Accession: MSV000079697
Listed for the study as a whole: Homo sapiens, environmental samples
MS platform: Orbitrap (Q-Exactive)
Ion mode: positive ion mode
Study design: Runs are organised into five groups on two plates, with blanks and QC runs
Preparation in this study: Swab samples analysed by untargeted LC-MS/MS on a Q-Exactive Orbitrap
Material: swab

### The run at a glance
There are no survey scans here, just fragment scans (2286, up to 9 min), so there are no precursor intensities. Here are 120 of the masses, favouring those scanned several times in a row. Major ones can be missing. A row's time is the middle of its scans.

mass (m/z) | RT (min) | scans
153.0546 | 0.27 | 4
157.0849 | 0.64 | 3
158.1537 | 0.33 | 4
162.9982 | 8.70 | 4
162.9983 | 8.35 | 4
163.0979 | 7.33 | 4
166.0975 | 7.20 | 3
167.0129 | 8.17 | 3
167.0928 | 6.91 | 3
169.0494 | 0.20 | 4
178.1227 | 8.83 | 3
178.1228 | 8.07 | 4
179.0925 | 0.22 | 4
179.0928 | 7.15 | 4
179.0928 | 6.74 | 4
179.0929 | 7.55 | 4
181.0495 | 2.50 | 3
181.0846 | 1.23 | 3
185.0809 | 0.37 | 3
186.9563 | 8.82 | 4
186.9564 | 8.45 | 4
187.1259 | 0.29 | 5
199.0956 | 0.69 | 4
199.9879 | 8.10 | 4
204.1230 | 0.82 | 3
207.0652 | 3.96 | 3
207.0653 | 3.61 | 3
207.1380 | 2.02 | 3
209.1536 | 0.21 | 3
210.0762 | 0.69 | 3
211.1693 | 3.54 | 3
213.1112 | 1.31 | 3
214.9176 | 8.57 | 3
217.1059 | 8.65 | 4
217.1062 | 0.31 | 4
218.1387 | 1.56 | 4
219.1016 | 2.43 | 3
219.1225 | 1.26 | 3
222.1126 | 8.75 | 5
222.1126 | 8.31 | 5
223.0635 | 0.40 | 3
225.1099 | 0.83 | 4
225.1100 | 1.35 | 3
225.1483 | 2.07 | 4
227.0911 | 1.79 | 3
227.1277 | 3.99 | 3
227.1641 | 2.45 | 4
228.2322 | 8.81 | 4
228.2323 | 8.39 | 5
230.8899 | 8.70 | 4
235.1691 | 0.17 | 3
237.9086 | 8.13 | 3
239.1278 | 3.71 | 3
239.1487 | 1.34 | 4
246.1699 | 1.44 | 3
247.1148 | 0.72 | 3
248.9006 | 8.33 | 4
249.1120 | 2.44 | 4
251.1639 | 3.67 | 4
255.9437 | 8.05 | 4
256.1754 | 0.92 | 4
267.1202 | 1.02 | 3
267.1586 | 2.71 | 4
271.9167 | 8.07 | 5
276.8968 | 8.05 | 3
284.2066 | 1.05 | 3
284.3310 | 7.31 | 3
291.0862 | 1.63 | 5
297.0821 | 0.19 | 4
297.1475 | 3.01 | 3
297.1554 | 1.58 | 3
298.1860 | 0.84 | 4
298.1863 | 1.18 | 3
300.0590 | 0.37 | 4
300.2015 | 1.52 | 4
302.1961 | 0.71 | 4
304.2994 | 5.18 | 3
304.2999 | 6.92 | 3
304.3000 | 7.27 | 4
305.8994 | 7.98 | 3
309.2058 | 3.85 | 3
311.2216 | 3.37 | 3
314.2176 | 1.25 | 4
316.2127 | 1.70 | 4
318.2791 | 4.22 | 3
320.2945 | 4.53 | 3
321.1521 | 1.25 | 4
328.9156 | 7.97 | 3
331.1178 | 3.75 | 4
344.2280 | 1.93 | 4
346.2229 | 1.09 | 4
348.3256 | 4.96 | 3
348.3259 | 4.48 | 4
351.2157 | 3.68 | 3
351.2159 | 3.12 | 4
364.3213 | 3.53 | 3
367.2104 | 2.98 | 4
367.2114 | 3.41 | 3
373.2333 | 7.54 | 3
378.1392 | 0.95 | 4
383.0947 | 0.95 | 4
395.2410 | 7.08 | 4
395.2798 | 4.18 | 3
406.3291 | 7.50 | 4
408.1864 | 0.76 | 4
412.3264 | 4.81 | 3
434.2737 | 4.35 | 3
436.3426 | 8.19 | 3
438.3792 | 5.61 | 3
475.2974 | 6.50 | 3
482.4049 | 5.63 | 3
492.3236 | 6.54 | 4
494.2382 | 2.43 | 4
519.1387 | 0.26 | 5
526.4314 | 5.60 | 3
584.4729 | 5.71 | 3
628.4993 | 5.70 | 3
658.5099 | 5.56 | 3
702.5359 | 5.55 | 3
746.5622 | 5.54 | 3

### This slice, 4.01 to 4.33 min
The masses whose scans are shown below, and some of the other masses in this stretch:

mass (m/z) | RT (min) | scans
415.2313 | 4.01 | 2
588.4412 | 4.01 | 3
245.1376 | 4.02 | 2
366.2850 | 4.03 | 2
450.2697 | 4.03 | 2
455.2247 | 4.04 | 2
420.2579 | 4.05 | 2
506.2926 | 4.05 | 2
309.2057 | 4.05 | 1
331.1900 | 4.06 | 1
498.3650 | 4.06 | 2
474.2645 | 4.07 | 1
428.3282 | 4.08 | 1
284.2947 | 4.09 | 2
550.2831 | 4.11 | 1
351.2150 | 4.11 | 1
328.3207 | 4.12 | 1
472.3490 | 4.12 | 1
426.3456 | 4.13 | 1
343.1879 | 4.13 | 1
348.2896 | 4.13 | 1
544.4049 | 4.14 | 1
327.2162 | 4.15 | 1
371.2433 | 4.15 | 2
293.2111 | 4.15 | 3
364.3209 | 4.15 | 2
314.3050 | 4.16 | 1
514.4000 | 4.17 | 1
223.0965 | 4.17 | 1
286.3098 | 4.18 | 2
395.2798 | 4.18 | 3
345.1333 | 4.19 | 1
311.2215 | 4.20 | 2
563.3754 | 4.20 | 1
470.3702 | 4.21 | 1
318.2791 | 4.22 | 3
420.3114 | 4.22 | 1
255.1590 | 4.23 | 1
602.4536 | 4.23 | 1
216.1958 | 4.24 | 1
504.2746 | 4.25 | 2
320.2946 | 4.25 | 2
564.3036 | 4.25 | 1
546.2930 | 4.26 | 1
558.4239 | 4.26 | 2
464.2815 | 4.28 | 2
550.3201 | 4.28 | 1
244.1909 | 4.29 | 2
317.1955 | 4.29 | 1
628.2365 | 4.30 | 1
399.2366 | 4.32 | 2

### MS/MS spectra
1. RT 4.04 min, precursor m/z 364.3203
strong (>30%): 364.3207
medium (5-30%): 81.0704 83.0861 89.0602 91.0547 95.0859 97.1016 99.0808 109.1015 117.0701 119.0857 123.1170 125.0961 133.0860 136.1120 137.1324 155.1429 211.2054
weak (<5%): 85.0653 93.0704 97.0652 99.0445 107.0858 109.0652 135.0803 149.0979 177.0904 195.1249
Best ion formula, uncertain: C23H42NO2+.
Peak formulas, by exact mass: 81.0704 = C6H9+; 83.0861 = C6H11+; 85.0653 = C5H9O+; 91.0547 = C7H7+; 93.0704 = C7H9+; 95.0859 = C7H11+; 97.0652 = C6H9O+; 97.1016 = C7H13+; 99.0445 = C5H7O2+; 99.0808 = C6H11O+; 107.0858 = C8H11+; 109.0652 = C7H9O+; 109.1015 = C8H13+; 117.0701 = C9H9+; 119.0857 = C9H11+; 123.1170 = C9H15+; 125.0961 = C8H13O+; 135.0803 = C9H11O+; 136.1120 = C9H14N+; 137.1324 = C10H17+; 155.1429 = C10H19O+; 177.0904 = C11H13O2+; 195.1249 = C11H17NO2+•; 211.2054 = C14H27O+ (C9H15NO lost); 364.3207 = C23H42NO2+ precursor

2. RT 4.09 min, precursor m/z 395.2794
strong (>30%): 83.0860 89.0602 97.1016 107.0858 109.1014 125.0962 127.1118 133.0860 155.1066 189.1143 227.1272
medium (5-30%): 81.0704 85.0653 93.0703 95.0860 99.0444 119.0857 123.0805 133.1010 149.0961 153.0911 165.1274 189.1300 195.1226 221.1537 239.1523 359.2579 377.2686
Ion formula C23H39O5+; adduct and structure open. This scan alone may not settle the call.
Peak formulas, by exact mass: 81.0704 = C6H9+; 83.0860 = C6H11+; 85.0653 = C5H9O+; 93.0703 = C7H9+; 95.0860 = C7H11+; 97.1016 = C7H13+; 99.0444 = C5H7O2+; 107.0858 = C8H11+; 109.1014 = C8H13+; 119.0857 = C9H11+; 123.0805 = C8H11O+; 125.0962 = C8H13O+; 127.1118 = C8H15O+; 149.0961 = C10H13O+; 153.0911 = C9H13O2+; 155.1066 = C9H15O2+; 165.1274 = C11H17O+; 195.1226 = C8H19O5+; 221.1537 = C14H21O2+ (C9H18O3 lost); 227.1272 = C12H19O4+ (C11H20O lost); 359.2579 = C23H35O3+ (2 H2O lost); 377.2686 = C23H37O4+ (H2O lost)

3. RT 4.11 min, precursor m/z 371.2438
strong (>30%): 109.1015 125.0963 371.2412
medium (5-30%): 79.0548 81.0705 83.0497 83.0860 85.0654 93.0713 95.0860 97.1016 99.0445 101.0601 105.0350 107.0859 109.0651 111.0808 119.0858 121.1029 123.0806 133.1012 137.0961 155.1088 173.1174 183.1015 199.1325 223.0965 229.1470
Best ion formula, uncertain: C20H35O6+. This scan alone may not settle the call.
Peak formulas, by exact mass: 79.0548 = C6H7+; 81.0705 = C6H9+; 83.0497 = C5H7O+; 83.0860 = C6H11+; 85.0654 = C5H9O+; 95.0860 = C7H11+; 97.1016 = C7H13+; 99.0445 = C5H7O2+; 101.0601 = C5H9O2+; 107.0859 = C8H11+; 109.0651 = C7H9O+; 109.1015 = C8H13+; 111.0808 = C7H11O+; 119.0858 = C9H11+; 123.0806 = C8H11O+; 125.0963 = C8H13O+; 137.0961 = C9H13O+; 173.1174 = C9H17O3+ (C11H18O3 lost); 183.1015 = C10H15O3+ (C10H20O3 lost); 199.1325 = C11H19O3+ (C9H16O3 lost); 371.2412 = C20H35O6+ precursor

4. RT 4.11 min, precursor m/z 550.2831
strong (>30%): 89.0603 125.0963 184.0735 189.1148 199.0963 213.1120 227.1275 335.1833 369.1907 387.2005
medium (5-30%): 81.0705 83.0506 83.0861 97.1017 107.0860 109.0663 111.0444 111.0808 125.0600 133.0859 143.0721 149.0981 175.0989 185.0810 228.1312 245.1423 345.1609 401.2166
Candidate ion formulas, none certain: C29H44NO7S+, score 0.27. Fragments with one fitting formula: 125.0963 C8H13O+, 125.0600 C7H9O2+, 111.0808 C7H11O+, 111.0444 C6H7O2+, 107.0860 C8H11+, 97.1017 C7H13+, 89.0603 C4H9O2+, 83.0861 C6H11+, 81.0705 C6H9+. Commonly read as 89.0603 (polyethylene glycol unit), though other structures fit.

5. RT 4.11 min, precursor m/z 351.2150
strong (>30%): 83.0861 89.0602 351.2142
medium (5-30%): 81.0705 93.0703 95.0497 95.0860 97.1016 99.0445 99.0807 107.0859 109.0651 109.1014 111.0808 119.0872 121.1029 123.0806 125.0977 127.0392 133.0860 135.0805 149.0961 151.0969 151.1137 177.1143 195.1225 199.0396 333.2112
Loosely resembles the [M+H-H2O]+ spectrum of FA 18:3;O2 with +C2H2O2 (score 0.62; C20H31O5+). Candidate ion formulas, none certain: C20H31O5+, score 0.30. Fragments with one fitting formula: 149.0961 C10H13O+, 135.0805 C9H11O+, 127.0392 C6H7O3+, 123.0806 C8H11O+, 111.0808 C7H11O+, 109.1014 C8H13+, 109.0651 C7H9O+, 107.0859 C8H11+, 99.0807 C6H11O+, 99.0445 C5H7O2+, 97.1016 C7H13+, 95.0860 C7H11+, 95.0497 C6H7O+, 93.0703 C7H9+, 89.0602 C4H9O2+, 83.0861 C6H11+, 81.0705 C6H9+. Commonly read as 89.0602 (polyethylene glycol unit), though other structures fit.

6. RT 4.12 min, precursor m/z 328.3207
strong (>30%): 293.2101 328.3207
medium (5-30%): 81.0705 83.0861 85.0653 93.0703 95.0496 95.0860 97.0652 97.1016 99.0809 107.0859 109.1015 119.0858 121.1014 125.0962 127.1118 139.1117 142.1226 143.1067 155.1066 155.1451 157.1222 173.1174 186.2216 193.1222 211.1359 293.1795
Best ion formula, uncertain: C20H42NO2+.
Peak formulas, by exact mass: 81.0705 = C6H9+; 83.0861 = C6H11+; 85.0653 = C5H9O+; 93.0703 = C7H9+; 95.0496 = C6H7O+; 95.0860 = C7H11+; 97.0652 = C6H9O+; 97.1016 = C7H13+; 99.0809 = C6H11O+; 107.0859 = C8H11+; 109.1015 = C8H13+; 119.0858 = C9H11+; 121.1014 = C9H13+; 125.0962 = C8H13O+; 127.1118 = C8H15O+; 139.1117 = C9H15O+; 142.1226 = C8H16NO+ (C12H26O lost); 143.1067 = C8H15O2+ (C12H27N lost); 155.1066 = C9H15O2+; 157.1222 = C9H17O2+ (C11H25N lost); 186.2216 = C12H28N+ (C8H14O2 lost); 328.3207 = C20H42NO2+ precursor

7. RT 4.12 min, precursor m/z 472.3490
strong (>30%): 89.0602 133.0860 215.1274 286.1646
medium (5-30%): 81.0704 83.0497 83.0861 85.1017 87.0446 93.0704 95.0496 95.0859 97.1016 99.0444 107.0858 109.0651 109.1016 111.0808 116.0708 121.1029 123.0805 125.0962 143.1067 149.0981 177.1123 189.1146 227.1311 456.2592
Likely formula C22H46O9 ([M+NH4]+, ion C22H50NO9+). This scan alone may not settle the call.
Peak formulas, by exact mass: 81.0704 = C6H9+; 83.0497 = C5H7O+; 83.0861 = C6H11+; 85.1017 = C6H13+; 87.0446 = C4H7O2+; 89.0602 = C4H9O2+; 93.0704 = C7H9+; 95.0496 = C6H7O+; 95.0859 = C7H11+; 97.1016 = C7H13+; 99.0444 = C5H7O2+; 107.0858 = C8H11+; 109.0651 = C7H9O+; 109.1016 = C8H13+; 111.0808 = C7H11O+; 123.0805 = C8H11O+; 125.0962 = C8H13O+; 143.1067 = C8H15O2+; 177.1123 = C8H17O4+; 189.1146 = C12H15NO+•; 215.1274 = C11H19O4+
Possible structures for C22H46O9 [M+NH4]+ (probability): CCCCCCOCCOCCOCCOCCOCCOCCOCCOCCO (13%); CCC(C)CCOCCOCCOCCOCCOCCOCCOCCOCCO (6%); not listed (81%)

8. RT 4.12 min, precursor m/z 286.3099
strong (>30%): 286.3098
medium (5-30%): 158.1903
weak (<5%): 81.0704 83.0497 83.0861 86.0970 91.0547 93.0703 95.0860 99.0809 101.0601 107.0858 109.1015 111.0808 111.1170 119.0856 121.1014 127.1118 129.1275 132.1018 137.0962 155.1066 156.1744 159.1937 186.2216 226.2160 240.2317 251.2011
Best ion formula, uncertain: C18H40NO+.
Peak formulas, by exact mass: 81.0704 = C6H9+; 83.0861 = C6H11+; 86.0970 = C5H12N+; 95.0860 = C7H11+; 99.0809 = C6H11O+; 109.1015 = C8H13+; 111.1170 = C8H15+; 127.1118 = C8H15O+; 129.1275 = C8H17O+ (C10H23N lost); 156.1744 = C10H22N+ (C8H18O lost); 158.1903 = C10H24N+ (C8H16O lost); 186.2216 = C12H28N+ (C6H12O lost); 286.3098 = C18H40NO+ precursor

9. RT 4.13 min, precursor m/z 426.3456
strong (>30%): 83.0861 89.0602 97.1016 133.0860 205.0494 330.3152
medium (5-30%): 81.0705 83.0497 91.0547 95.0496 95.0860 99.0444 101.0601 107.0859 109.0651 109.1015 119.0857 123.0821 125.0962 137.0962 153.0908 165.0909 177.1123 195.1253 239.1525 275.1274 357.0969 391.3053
Fragments with one fitting formula: 137.0962 C9H13O+, 125.0962 C8H13O+, 119.0857 C9H11+, 109.1015 C8H13+, 109.0651 C7H9O+, 107.0859 C8H11+, 101.0601 C5H9O2+, 99.0444 C5H7O2+, 97.1016 C7H13+, 95.0860 C7H11+, 95.0496 C6H7O+, 91.0547 C7H7+, 89.0602 C4H9O2+, 83.0861 C6H11+, 83.0497 C5H7O+, 81.0705 C6H9+. Commonly read as 89.0602 (polyethylene glycol unit), though other structures fit.

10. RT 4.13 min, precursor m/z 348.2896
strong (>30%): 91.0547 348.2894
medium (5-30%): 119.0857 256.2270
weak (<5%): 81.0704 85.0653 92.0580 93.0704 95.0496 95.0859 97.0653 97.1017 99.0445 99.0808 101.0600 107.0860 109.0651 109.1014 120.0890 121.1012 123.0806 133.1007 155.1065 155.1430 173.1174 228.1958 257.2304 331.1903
Likely formula C22H38NO2 ([M]+, ion C22H38NO2+).
Peak formulas, by exact mass: 81.0704 = C6H9+; 85.0653 = C5H9O+; 91.0547 = C7H7+; 93.0704 = C7H9+; 95.0496 = C6H7O+; 95.0859 = C7H11+; 97.1017 = C7H13+; 99.0445 = C5H7O2+; 99.0808 = C6H11O+; 101.0600 = C5H9O2+; 107.0860 = C8H11+; 109.0651 = C7H9O+; 109.1014 = C8H13+; 119.0857 = C9H11+; 121.1012 = C9H13+; 123.0806 = C8H11O+; 155.1065 = C9H15O2+ (C13H23N lost); 155.1430 = C10H19O+ (C12H19NO lost); 228.1958 = C13H26NO2+ (C9H12 lost); 256.2270 = C15H30NO2+ (C7H8 lost); 348.2894 = C22H38NO2+ precursor
Possible structures for C22H38NO2 [M]+ (probability): C[N+](C)(CCCCCCCCCCCCC(=O)O)Cc1ccccc1 (in silico) (19%); not listed (81%)

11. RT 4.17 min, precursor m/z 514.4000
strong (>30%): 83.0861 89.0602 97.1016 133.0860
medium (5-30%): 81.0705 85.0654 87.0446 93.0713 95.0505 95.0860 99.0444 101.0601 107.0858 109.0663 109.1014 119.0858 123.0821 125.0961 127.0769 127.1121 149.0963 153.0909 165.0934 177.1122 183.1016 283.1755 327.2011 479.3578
Fragments with one fitting formula: 149.0963 C10H13O+, 127.1121 C8H15O+, 125.0961 C8H13O+, 119.0858 C9H11+, 109.1014 C8H13+, 107.0858 C8H11+, 101.0601 C5H9O2+, 99.0444 C5H7O2+, 97.1016 C7H13+, 95.0860 C7H11+, 89.0602 C4H9O2+, 87.0446 C4H7O2+, 85.0654 C5H9O+, 83.0861 C6H11+, 81.0705 C6H9+. Commonly read as 89.0602 (polyethylene glycol unit), though other structures fit.

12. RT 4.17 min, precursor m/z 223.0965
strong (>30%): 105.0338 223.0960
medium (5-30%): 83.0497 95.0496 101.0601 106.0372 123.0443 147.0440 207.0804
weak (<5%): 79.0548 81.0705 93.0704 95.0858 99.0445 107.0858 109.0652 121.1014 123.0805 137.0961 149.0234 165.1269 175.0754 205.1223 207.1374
Ion formula C12H15O4+; adduct and structure open. Class: Benzene and substituted derivatives.
Peak formulas, by exact mass: 83.0497 = C5H7O+ (C7H8O3 lost); 95.0496 = C6H7O+ (C6H8O3 lost); 101.0601 = C5H9O2+ (C7H6O2 lost); 105.0338 = C7H5O+ (C5H10O3 lost); 123.0443 = C7H7O2+ (C5H8O2 lost); 147.0440 = C9H7O2+ (C3H8O2 lost); 223.0960 = C12H15O4+ precursor
Possible structures (probability): [3-(hydroxymethyl)oxetan-3-yl]methyl benzoate, O=C(OCC1(CO)COC1)c1ccccc1 as [M+H]+ (15%); [3-hydroxy-2,2-bis(hydroxymethyl)propyl] benzoate, O=C(OCC(CO)(CO)CO)c1ccccc1 as [M+H-H2O]+ (7%); not listed (78%)

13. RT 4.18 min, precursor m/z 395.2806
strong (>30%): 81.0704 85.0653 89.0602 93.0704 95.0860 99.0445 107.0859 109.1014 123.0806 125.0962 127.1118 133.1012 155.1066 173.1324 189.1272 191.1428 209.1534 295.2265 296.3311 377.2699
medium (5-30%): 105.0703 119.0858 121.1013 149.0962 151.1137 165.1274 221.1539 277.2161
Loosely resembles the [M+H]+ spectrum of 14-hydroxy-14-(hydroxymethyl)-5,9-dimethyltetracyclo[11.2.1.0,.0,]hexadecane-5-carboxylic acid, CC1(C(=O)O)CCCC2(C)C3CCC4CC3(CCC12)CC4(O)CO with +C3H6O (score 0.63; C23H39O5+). Candidate ion formulas, none certain: C23H39O5+, score 0.74. If C23H39O5+: assigned product ions: 377.2699 C23H37O4+, 295.2265 C18H31O3+, 277.2161 C18H29O2+, 221.1539 C14H21O2+, 209.1534 C13H21O2+, 191.1428 C13H19O+, 189.1272 C13H17O+, 173.1324 C13H17+, 165.1274 C11H17O+, 155.1066 C9H15O2+, 149.0962 C10H13O+, 127.1118 C8H15O+, 125.0962 C8H13O+, 123.0806 C8H11O+, 121.1013 C9H13+, 119.0858 C9H11+, 109.1014 C8H13+, 107.0859 C8H11+, 105.0703 C8H9+, 99.0445 C5H7O2+, 95.0860 C7H11+, 93.0704 C7H9+, 85.0653 C5H9O+, 81.0704 C6H9+. Neutral losses: H2O to 377.2699.

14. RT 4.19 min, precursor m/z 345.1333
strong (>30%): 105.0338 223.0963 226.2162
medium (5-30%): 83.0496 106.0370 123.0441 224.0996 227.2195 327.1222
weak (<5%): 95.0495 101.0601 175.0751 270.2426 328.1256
Tentatively O=C(OCC(CO)(CO)COC(=O)c1ccccc1)c1ccccc1 or a related isomer (C19H20O6, [M+H]+).
Peak formulas, by exact mass: 83.0496 = C5H7O+; 95.0495 = C6H7O+; 105.0338 = C7H5O+; 123.0441 = C7H7O2+; 223.0963 = C12H15O4+ (C7H6O2 lost); 327.1222 = C19H19O5+ (H2O lost)
Possible structures for C19H20O6 [M+H]+ (probability): O=C(OCC(CO)(CO)COC(=O)c1ccccc1)c1ccccc1 (29%); not listed (71%)

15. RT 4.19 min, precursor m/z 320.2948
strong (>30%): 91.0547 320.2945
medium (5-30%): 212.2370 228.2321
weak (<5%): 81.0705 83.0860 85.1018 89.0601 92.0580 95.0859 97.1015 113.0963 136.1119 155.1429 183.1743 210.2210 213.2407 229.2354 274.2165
Likely formula C21H38NO ([M]+, ion C21H38NO+).
Peak formulas, by exact mass: 85.1018 = C6H13+; 91.0547 = C7H7+; 97.1015 = C7H13+; 113.0963 = C7H13O+; 155.1429 = C10H19O+ (C11H19N lost); 212.2370 = C14H30N+ (C7H8O lost); 228.2321 = C14H30NO+ (C7H8 lost); 320.2945 = C21H38NO+ precursor
Possible structures for C21H38NO [M]+ (probability): benzyl-(12-hydroxydodecyl)-dimethylazanium, C[N+](C)(CCCCCCCCCCCCO)Cc1ccccc1 (48%); benzyl-(2-hydroxydodecyl)-dimethylazanium, CCCCCCCCCCC(O)C[N+](C)(C)Cc1ccccc1 (12%); benzyl-(11-hydroxydodecyl)-dimethylazanium, CC(O)CCCCCCCCCC[N+](C)(C)Cc1ccccc1 (10%); not listed (30%)

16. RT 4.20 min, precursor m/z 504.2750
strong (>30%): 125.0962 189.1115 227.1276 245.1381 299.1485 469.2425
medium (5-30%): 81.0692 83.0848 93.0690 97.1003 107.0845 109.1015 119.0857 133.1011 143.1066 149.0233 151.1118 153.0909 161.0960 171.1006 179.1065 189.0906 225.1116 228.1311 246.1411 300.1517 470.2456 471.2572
Fragments with one fitting formula: 151.1118 C10H15O+, 143.1066 C8H15O2+, 125.0962 C8H13O+, 119.0857 C9H11+, 109.1015 C8H13+.

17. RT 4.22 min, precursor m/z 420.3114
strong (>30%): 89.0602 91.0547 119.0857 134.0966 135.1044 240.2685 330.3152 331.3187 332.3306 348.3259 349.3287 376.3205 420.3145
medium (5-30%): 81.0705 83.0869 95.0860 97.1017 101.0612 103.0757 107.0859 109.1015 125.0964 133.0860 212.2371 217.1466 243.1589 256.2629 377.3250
Best ion formula, uncertain: C25H42NO4+. The call may need more than this one scan.
Peak formulas, by exact mass: 81.0705 = C6H9+; 91.0547 = C7H7+; 95.0860 = C7H11+; 97.1017 = C7H13+; 103.0757 = C5H11O2+; 107.0859 = C8H11+; 109.1015 = C8H13+; 119.0857 = C9H11+; 125.0964 = C8H13O+; 212.2371 = C14H30N+; 217.1466 = C14H19NO+•; 240.2685 = C16H34N+ (C9H8O4 lost); 243.1589 = C13H23O4+ (C12H19N lost); 256.2629 = C16H34NO+ (C9H8O3 lost); 330.3152 = C23H40N+ (C2H2O4 lost); 332.3306 = C23H42N+ (C2O4 lost); 348.3259 = C23H42NO+ (C2O3 lost); 376.3205 = C24H42NO2+ (CO2 lost); 420.3145 = C25H42NO4+ precursor

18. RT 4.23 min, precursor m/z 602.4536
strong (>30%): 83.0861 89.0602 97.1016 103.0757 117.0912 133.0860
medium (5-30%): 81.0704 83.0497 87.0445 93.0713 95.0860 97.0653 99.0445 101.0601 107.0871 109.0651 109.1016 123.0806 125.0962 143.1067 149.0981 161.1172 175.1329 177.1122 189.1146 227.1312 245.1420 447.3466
Fragments with one fitting formula: 161.1172 C8H17O3+, 143.1067 C8H15O2+, 125.0962 C8H13O+, 123.0806 C8H11O+, 117.0912 C6H13O2+, 109.1016 C8H13+, 109.0651 C7H9O+, 103.0757 C5H11O2+, 101.0601 C5H9O2+, 99.0445 C5H7O2+, 97.1016 C7H13+, 97.0653 C6H9O+, 95.0860 C7H11+, 89.0602 C4H9O2+, 87.0445 C4H7O2+, 83.0861 C6H11+, 83.0497 C5H7O+, 81.0704 C6H9+. Commonly read as 89.0602 (polyethylene glycol unit), though other structures fit.

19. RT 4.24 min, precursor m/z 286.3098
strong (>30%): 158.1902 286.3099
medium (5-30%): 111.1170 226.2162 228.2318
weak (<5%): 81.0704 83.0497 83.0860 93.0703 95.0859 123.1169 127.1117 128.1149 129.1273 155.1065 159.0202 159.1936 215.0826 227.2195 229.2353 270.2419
Ion formula C18H40NO+; adduct and structure open.
Peak formulas, by exact mass: 111.1170 = C8H15+; 123.1169 = C9H15+; 127.1117 = C8H15O+; 158.1902 = C10H24N+ (C8H16O lost); 228.2318 = C14H30NO+ (C4H10 lost); 286.3099 = C18H40NO+ precursor

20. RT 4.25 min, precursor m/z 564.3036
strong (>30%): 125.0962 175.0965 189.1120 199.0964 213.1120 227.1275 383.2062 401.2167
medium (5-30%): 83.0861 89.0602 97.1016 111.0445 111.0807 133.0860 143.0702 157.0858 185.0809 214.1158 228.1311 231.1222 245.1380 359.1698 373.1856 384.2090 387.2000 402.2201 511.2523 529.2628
Likely formula C26H42O12 ([M+NH4]+, ion C26H46NO12+).
Peak formulas, by exact mass: 83.0861 = C6H11+; 89.0602 = C4H9O2+; 97.1016 = C7H13+; 111.0445 = C6H7O2+; 111.0807 = C7H11O+; 125.0962 = C8H13O+; 143.0702 = C7H11O3+; 157.0858 = C8H13O3+; 175.0965 = C8H15O4+; 185.0809 = C9H13O4+; 189.1120 = C9H17O4+; 199.0964 = C10H15O4+; 213.1120 = C11H17O4+; 227.1275 = C12H19O4+; 231.1222 = C11H19O5+; 245.1380 = C12H21O5+; 359.1698 = C17H27O8+; 373.1856 = C18H29O8+ (C8H17NO4 lost); 383.2062 = C20H31O7+ (C6H15NO5 lost); 387.2000 = C19H31O8+ (C7H15NO4 lost); 401.2167 = C20H33O8+ (C6H13NO4 lost); 511.2523 = C26H39O10+ (2 H2O + NH3 lost); 529.2628 = C26H41O11+ (H2O + NH3 lost)

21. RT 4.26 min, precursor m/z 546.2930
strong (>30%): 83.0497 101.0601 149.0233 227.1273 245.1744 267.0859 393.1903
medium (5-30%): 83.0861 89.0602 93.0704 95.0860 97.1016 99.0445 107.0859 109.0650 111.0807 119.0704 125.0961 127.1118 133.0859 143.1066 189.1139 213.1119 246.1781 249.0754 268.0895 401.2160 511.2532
Best ion formula, uncertain: C26H44NO11+. This ion alone may not settle the call.
Peak formulas, by exact mass: 83.0497 = C5H7O+; 83.0861 = C6H11+; 89.0602 = C4H9O2+; 93.0704 = C7H9+; 95.0860 = C7H11+; 97.1016 = C7H13+; 99.0445 = C5H7O2+; 101.0601 = C5H9O2+; 107.0859 = C8H11+; 109.0650 = C7H9O+; 111.0807 = C7H11O+; 119.0704 = C5H11O3+; 125.0961 = C8H13O+; 127.1118 = C8H15O+; 143.1066 = C8H15O2+; 149.0233 = C8H5O3+; 213.1119 = C11H17O4+; 227.1273 = C12H19O4+; 245.1744 = C13H25O4+; 249.0754 = C13H13O5+; 267.0859 = C13H15O6+; 401.2160 = C20H33O8+ (C6H11NO3 lost); 511.2532 = C26H39O10+ (H2O + NH3 lost)

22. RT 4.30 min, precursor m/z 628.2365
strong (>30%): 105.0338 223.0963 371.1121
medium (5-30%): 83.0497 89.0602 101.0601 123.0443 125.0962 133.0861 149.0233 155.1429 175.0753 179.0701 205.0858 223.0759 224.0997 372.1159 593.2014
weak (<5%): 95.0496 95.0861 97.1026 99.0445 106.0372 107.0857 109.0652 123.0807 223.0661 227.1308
Fragments with one fitting formula: 125.0962 C8H13O+, 123.0443 C7H7O2+, 101.0601 C5H9O2+, 89.0602 C4H9O2+, 83.0497 C5H7O+.

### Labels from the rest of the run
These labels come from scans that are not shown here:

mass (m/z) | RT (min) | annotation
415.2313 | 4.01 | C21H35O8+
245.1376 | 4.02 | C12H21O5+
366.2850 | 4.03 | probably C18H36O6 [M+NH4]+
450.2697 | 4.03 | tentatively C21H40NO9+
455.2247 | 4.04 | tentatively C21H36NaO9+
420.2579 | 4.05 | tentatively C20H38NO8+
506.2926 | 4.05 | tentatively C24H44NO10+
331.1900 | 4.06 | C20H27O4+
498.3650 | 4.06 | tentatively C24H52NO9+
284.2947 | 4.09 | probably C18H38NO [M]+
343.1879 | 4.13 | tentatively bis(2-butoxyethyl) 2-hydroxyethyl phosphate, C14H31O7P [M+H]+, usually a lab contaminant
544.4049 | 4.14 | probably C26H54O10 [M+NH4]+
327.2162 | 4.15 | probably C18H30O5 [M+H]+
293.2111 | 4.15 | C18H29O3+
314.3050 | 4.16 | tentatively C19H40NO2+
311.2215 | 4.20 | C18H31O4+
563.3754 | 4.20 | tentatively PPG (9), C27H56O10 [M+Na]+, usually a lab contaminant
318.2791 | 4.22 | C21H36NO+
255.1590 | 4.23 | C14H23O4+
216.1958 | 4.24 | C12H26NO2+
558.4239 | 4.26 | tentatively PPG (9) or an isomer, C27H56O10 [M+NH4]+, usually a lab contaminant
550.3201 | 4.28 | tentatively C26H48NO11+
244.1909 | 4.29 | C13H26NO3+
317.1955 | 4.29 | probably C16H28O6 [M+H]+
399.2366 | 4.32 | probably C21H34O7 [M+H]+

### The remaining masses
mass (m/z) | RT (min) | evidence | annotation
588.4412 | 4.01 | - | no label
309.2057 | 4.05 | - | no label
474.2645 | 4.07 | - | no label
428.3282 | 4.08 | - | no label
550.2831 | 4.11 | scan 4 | no label
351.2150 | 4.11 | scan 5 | no label
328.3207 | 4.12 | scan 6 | tentatively C20H42NO2+
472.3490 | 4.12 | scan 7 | probably C22H46O9 [M+NH4]+
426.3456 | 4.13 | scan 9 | no label
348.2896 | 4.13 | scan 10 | probably C22H38NO2 [M]+
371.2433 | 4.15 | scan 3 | tentatively C20H35O6+
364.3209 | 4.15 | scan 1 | tentatively C23H42NO2+
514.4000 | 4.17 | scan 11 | no label
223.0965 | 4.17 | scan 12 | C12H15O4+
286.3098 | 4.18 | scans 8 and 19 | tentatively C18H40NO+
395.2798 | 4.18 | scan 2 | probably C23H39O5+
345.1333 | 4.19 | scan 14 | tentatively O=C(OCC(CO)(CO)COC(=O)c1ccccc1)c1ccccc1 or an isomer, C19H20O6 [M+H]+, usually a lab contaminant
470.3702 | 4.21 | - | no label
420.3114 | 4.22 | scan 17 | tentatively C25H42NO4+
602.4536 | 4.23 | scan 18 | no label
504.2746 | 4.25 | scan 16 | no label
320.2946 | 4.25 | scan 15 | probably C21H38NO [M]+
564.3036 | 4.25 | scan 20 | probably C26H42O12 [M+NH4]+
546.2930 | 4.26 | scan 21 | tentatively C26H44NO11+
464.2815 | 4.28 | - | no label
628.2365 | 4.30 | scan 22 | no label